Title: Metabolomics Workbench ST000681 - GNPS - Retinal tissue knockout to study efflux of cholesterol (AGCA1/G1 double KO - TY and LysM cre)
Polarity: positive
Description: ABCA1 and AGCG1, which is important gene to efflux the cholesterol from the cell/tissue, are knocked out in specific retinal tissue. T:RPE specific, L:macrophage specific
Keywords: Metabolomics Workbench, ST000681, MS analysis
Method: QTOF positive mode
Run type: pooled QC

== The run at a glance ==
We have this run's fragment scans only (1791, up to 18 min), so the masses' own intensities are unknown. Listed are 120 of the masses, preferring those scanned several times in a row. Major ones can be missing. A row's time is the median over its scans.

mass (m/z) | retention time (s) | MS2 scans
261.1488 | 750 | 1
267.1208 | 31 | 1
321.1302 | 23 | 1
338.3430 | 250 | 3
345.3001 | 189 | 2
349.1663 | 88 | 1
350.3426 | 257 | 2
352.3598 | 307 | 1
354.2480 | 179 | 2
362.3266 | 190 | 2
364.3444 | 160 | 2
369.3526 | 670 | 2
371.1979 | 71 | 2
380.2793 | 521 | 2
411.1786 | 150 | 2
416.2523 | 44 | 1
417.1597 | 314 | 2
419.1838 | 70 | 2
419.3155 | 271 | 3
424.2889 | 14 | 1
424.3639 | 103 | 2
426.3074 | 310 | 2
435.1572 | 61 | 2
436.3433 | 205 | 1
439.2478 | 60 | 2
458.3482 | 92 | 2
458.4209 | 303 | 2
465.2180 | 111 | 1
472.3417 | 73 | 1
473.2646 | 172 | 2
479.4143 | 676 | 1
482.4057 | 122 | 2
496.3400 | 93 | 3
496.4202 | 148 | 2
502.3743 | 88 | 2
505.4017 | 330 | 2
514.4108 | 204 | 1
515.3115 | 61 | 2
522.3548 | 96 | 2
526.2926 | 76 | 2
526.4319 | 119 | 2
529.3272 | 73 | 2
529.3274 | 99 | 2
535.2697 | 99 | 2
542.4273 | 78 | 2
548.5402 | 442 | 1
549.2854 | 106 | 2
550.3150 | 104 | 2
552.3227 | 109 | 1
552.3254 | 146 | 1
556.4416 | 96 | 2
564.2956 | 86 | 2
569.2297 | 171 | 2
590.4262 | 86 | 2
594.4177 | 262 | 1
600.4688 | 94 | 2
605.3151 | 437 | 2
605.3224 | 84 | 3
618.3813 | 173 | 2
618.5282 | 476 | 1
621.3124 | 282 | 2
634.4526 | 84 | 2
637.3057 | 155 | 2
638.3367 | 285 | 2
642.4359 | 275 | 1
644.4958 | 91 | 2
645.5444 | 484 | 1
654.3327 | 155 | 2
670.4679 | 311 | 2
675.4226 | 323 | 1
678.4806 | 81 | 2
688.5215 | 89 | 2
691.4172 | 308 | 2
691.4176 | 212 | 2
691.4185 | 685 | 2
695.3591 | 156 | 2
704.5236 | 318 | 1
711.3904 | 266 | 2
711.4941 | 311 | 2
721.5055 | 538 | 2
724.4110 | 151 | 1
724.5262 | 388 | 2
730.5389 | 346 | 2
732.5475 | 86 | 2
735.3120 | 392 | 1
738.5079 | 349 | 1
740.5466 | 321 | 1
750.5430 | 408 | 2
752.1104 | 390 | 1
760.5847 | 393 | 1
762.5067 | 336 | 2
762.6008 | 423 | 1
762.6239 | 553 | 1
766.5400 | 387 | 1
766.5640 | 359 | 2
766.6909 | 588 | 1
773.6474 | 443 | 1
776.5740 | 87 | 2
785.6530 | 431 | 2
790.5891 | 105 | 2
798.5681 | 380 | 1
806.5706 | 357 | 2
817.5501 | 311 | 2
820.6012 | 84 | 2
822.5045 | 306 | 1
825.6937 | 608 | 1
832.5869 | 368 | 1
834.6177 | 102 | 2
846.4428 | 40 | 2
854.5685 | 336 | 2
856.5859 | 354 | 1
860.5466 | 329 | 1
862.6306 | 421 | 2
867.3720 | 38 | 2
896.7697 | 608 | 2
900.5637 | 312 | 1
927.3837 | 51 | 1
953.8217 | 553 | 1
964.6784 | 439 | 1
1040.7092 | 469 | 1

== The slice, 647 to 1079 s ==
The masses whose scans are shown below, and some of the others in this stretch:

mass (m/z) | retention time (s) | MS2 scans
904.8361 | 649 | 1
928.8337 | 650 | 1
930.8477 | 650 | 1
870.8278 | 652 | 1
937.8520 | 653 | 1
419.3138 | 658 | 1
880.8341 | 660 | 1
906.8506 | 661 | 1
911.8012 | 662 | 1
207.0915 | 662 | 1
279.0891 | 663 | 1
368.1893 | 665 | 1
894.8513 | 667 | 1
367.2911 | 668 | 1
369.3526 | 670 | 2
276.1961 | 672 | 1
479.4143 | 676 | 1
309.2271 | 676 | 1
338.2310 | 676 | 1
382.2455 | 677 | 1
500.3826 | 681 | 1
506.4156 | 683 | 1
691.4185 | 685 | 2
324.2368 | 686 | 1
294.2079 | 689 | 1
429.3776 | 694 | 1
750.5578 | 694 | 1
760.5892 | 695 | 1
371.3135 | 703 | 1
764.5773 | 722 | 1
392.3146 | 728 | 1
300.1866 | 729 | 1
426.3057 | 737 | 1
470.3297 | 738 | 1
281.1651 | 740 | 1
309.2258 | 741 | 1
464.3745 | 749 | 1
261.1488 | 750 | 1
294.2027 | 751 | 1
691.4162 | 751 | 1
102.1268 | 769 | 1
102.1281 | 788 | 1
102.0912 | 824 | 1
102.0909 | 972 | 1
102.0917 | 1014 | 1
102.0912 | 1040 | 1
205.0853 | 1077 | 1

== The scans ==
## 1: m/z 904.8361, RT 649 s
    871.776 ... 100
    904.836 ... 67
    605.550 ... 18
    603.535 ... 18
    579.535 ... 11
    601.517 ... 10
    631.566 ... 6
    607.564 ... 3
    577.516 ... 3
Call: Tentative composition C57H110NO6+.

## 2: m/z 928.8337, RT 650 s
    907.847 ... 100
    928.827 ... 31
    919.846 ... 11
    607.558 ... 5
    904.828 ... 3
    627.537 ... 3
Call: Tentative composition C59H110NO6+. Much of the strong signal is not assigned to this ion.

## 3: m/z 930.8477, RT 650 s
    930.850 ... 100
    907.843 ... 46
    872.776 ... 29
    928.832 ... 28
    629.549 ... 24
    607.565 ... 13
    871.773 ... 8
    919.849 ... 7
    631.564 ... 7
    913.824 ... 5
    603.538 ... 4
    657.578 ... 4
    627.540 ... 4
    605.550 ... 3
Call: Tentative composition C59H112NO6+. (p = 0.89). Class: Glycerolipids.
Peak assignments: 603.538 C39H71O4+; 605.550 C39H73O4+; 607.565 C39H75O4+; 629.549 C41H73O4+; 631.564 C41H75O4+; 657.578 C43H77O4+; 871.773 C56H103O6+ (C3H9N lost); 872.776 C55H102NO6+ (C4H10 lost); 913.824 C59H109O6+ (NH3 lost); 930.850 C59H112NO6+ (precursor)

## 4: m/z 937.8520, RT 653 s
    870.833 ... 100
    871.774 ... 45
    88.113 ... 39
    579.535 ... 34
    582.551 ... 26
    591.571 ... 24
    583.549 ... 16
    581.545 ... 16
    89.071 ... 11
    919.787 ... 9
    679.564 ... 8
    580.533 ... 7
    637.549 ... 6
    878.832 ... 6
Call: Fragments with one fitting formula: 89.071 C3H9N2O+, 88.113 C5H14N+. No confident formula. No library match.

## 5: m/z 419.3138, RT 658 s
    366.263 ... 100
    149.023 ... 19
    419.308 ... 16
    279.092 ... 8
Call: Tentative composition C26H43O4+. This scan alone may not settle the call. Much of the strong signal is not assigned to this ion.

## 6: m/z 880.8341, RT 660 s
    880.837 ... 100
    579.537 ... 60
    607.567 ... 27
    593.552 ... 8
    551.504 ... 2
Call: triacylglycerol; TG 52:0; C55H106O6; [M+NH4]+. Sum composition; the individual chains are not resolved.
Peak assignments: 579.537 C37H71O4+; 593.552 C38H73O4+; 607.567 C39H75O4+; 880.837 C55H110NO6+ (precursor)

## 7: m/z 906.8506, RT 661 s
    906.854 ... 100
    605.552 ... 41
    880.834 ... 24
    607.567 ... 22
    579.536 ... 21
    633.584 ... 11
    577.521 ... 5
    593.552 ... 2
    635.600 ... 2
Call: The ion is C57H112NO6+. (p = 1.00). Class: Glycerolipids.
Peak assignments: 577.521 C37H69O4+; 579.536 C37H71O4+; 605.552 C39H73O4+; 607.567 C39H75O4+; 633.584 C41H77O4+; 880.834 C55H110NO6+ (C2H2 lost); 906.854 C57H112NO6+ (precursor)

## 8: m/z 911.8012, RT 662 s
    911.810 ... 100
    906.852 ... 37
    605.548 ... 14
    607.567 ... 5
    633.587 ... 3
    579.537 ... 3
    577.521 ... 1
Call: The ion is C57H108NaO6+. This ion alone may not settle the call.

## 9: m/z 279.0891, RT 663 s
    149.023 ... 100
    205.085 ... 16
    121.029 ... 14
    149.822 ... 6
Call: Candidate ion formulas, none certain: C12H12FN4O3+ 0.13. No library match.

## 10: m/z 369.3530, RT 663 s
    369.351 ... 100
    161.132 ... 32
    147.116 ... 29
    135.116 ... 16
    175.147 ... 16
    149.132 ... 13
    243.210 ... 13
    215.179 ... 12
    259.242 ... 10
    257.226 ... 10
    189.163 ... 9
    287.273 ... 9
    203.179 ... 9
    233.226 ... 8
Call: The ion is C27H45+. (p = 1.00). Class: Steroids and steroid derivatives.
Peak assignments: 135.116 C10H15+; 147.116 C11H15+; 149.132 C11H17+; 161.132 C12H17+; 175.147 C13H19+ (C14H26 lost); 189.163 C14H21+ (C13H24 lost); 203.179 C15H23+ (C12H22 lost); 215.179 C16H23+ (C11H22 lost); 233.226 C17H29+ (C10H16 lost); 243.210 C18H27+ (C9H18 lost); 257.226 C19H29+ (C8H16 lost); 259.242 C19H31+ (C8H14 lost); 287.273 C21H35+ (C6H10 lost); 369.351 C27H45+ (precursor)

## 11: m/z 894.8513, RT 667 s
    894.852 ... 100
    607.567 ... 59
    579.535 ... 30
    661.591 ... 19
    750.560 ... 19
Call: [M+NH4]+ of TG 53:0, C56H108O6 (rule-based lipid annotation). Only the total of carbons and double bonds is known.
Peak assignments: 579.535 C37H71O4+; 607.567 C39H75O4+; 894.852 C56H112NO6+ (precursor)

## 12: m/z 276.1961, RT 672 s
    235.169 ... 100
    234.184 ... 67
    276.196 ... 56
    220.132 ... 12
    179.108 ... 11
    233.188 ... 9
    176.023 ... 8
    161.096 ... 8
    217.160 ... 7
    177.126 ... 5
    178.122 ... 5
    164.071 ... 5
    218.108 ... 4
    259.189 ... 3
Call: Tentative composition C17H26NO2+. (p = 0.89).
Peak assignments: 161.096 C11H13O+ (C6H13NO lost); 164.071 C9H10NO2+ (C8H16 lost); 177.126 C12H17O+ (C5H9NO lost); 178.122 C11H16NO+ (C6H10O lost); 179.108 C11H15O2+ (C6H11N lost); 217.160 C15H21O+ (C2H5NO lost); 220.132 C13H18NO2+ (C4H8 lost); 233.188 C16H25O+ (HNCO lost); 234.184 C15H24NO+ (C2H2O lost); 235.169 C15H23O2+ (C2H3N lost); 276.196 C17H26NO2+ (precursor)

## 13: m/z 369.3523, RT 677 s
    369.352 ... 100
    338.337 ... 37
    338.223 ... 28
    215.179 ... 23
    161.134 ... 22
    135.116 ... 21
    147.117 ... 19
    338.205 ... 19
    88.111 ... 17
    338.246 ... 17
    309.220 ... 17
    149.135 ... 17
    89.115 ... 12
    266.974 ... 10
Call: Tentative composition C27H45+.

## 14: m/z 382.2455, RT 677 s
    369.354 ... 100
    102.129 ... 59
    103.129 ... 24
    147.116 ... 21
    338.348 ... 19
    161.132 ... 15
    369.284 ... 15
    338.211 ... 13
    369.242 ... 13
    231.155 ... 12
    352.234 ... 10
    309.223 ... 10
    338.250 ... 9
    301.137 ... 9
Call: Losses from the precursor: CH2O to 352.234. Fragments with one fitting formula: 102.129 C6H16N+. No confident formula. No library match.

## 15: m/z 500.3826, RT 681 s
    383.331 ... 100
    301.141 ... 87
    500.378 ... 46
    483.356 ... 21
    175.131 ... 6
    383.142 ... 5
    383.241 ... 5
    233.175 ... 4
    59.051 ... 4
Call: Losses from the precursor: NH3 to 483.356. Candidate ion formulas, none certain: C30H50N3O3+ 0.35; C28H51N3NaO3+ 0.21. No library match.

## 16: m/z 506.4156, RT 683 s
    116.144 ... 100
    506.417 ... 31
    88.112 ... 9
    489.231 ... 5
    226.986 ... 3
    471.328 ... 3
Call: Fragments with one fitting formula: 116.144 C7H18N+, 88.112 C5H14N+. No confident formula. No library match.

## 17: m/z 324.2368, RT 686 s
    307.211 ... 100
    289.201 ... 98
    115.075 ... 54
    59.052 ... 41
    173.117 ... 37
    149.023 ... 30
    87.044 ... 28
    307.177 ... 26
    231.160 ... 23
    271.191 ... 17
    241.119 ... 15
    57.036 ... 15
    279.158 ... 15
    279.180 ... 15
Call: Losses from the precursor: NH3 to 307.211, H2O + NH3 to 289.201, C2H7N to 279.180. Candidate ion formulas, none certain: C15H34NO6+ 0.65. If C15H34NO6+: fragments: 307.211 C15H31O6+, 289.201 C15H29O5+, 279.180 C13H27O6+, 271.191 C15H27O4+, 231.160 C12H23O4+, 173.117 C9H17O3+, 115.075 C6H11O2+, 87.044 C4H7O2+. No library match.

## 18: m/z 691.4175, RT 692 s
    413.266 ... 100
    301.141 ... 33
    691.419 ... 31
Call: Tentative composition C40H60NaO8+. This scan alone may not settle the call. (p = 0.89)

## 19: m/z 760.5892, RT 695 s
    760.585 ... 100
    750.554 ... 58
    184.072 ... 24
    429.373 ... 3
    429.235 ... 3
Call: Tentative composition C42H83NO8P+.

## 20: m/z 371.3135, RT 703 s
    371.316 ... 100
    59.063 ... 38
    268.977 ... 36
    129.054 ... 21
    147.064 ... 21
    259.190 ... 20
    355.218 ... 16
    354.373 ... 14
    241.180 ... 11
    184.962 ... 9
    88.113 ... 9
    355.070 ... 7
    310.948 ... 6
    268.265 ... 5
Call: Tentative composition C22H43O4+. This spectrum alone may not be enough to confirm it.

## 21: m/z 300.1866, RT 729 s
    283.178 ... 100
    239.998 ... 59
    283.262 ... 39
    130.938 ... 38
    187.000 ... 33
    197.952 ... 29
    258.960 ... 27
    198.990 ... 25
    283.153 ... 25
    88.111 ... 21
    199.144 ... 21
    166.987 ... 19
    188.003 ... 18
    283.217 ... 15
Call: Fragments with one fitting formula: 88.111 C5H14N+. No confident formula. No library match.

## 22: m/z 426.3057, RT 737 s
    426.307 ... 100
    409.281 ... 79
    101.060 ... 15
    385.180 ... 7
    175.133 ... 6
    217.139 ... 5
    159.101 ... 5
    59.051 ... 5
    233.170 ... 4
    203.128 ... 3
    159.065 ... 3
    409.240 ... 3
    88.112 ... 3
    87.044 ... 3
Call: Candidate ion formulas, none certain: C20H44NO8+ 0.74. The first would be C20H40O8 as [M+NH4]+. If C20H44NO8+: peaks explained: 409.281 C20H41O8+, 203.128 C10H19O4+, 175.133 C9H19O3+, 159.101 C8H15O3+, 159.065 C7H11O4+, 101.060 C5H9O2+. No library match.

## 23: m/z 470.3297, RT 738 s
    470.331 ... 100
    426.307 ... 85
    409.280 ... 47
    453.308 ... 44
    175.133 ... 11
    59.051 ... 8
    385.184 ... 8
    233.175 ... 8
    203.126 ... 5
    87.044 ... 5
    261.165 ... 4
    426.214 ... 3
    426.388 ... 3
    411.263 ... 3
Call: Fragments with one fitting formula: 87.044 C4H7O2+. Candidate ion formulas, none certain: C22H48NO9+ 0.09. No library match.

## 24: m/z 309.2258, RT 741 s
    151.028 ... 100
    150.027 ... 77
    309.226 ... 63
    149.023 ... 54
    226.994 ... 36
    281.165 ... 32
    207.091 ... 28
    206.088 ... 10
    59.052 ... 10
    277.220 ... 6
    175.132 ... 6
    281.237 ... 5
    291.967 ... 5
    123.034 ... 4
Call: Tentative composition C15H33O6+. This spectrum alone may not be enough to confirm it. Much of the strong signal is not assigned to this ion.

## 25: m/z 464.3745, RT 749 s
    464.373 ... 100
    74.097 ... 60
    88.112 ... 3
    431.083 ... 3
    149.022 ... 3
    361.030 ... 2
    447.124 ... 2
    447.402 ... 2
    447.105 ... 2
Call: Tentative composition C28H50NO4+. (p = 0.87).
Peak assignments: 74.097 C4H12N+; 88.112 C5H14N+; 149.022 C8H5O3+; 464.373 C28H50NO4+ (precursor)

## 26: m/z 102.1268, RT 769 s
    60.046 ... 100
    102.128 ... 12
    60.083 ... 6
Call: Tentative composition C6H16N+. Much of the strong signal is not assigned to this ion.

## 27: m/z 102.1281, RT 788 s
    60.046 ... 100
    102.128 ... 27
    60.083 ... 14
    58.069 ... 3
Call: Tentative composition C6H16N+. Much of the strong signal is not assigned to this ion.

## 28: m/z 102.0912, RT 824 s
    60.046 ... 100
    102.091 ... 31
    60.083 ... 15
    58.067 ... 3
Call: Tentative composition C5H12NO+. Much of the strong signal is not assigned to this ion.

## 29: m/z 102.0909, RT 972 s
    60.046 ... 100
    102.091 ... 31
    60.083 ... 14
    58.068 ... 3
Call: Tentative composition C5H12NO+. Much of the strong signal is not assigned to this ion.

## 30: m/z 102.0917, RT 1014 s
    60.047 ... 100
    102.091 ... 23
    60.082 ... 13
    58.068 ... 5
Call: Tentative composition C5H12NO+. Much of the strong signal is not assigned to this ion.

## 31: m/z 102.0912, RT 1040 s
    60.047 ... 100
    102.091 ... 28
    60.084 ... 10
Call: Tentative composition C5H12NO+. Much of the strong signal is not assigned to this ion.

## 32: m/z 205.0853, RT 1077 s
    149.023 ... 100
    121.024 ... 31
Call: Likely Monobutyl phthalate, CCCCOC(=O)c1ccccc1C(=O)O (C12H14O4, [M+H-H2O]+). (p = 0.75). Class: Benzene and substituted derivatives. This scan alone may not settle the call.
Peak assignments: 149.023 C8H5O3+ (*C(=O)c1ccccc1C(=O)O)
Candidates for C12H14O4 [M+H-H2O]+, with the chance of each: Monobutyl phthalate, CCCCOC(=O)c1ccccc1C(=O)O 75%; other 25%

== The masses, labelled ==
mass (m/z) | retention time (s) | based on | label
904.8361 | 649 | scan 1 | tentatively C57H110NO6+
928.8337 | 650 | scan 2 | tentatively C59H110NO6+ (the spectrum may be mixed)
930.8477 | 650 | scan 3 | tentatively C59H112NO6+
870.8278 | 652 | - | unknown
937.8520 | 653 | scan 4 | unknown
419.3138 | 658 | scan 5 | tentatively C26H43O4+ (the spectrum may be mixed)
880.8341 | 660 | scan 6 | TG 52:0, C55H106O6 [M+NH4]+
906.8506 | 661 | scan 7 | C57H112NO6+
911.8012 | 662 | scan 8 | probably C57H108NaO6+
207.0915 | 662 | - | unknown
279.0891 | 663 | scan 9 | unknown
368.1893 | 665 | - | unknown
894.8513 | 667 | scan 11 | TG 53:0, C56H108O6 [M+NH4]+
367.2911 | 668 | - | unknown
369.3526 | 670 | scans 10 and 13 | C27H45+
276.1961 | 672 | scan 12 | tentatively C17H26NO2+
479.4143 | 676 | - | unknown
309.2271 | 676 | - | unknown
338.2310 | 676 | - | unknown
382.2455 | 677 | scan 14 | unknown
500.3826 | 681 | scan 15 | unknown
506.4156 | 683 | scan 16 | unknown
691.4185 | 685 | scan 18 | tentatively C40H60NaO8+
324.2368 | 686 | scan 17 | unknown
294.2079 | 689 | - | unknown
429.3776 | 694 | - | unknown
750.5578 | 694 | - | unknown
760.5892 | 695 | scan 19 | tentatively C42H83NO8P+
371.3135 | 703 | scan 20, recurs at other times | tentatively C22H43O4+ (perhaps background, or a peak's tail)
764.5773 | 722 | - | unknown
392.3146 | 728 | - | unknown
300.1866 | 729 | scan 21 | unknown
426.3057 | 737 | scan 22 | unknown
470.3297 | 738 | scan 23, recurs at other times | unknown (perhaps background, or a peak's tail)
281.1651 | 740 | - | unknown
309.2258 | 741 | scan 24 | tentatively C15H33O6+ (the spectrum may be mixed)
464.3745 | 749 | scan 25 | tentatively C28H50NO4+
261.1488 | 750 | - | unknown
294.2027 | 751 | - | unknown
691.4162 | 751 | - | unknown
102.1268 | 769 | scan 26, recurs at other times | tentatively C6H16N+ (the spectrum may be mixed) (perhaps background, or a peak's tail)
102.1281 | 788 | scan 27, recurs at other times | tentatively C6H16N+ (the spectrum may be mixed) (perhaps background, or a peak's tail)
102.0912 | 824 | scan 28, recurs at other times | tentatively C5H12NO+ (the spectrum may be mixed) (perhaps background, or a peak's tail)
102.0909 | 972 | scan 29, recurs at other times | tentatively C5H12NO+ (the spectrum may be mixed) (perhaps background, or a peak's tail)
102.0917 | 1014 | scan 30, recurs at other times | tentatively C5H12NO+ (the spectrum may be mixed) (perhaps background, or a peak's tail)
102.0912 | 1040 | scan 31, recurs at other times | tentatively C5H12NO+ (the spectrum may be mixed) (perhaps background, or a peak's tail)
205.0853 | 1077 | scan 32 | likely Monobutyl phthalate, C12H14O4 [M+H-H2O]+, usually a lab contaminant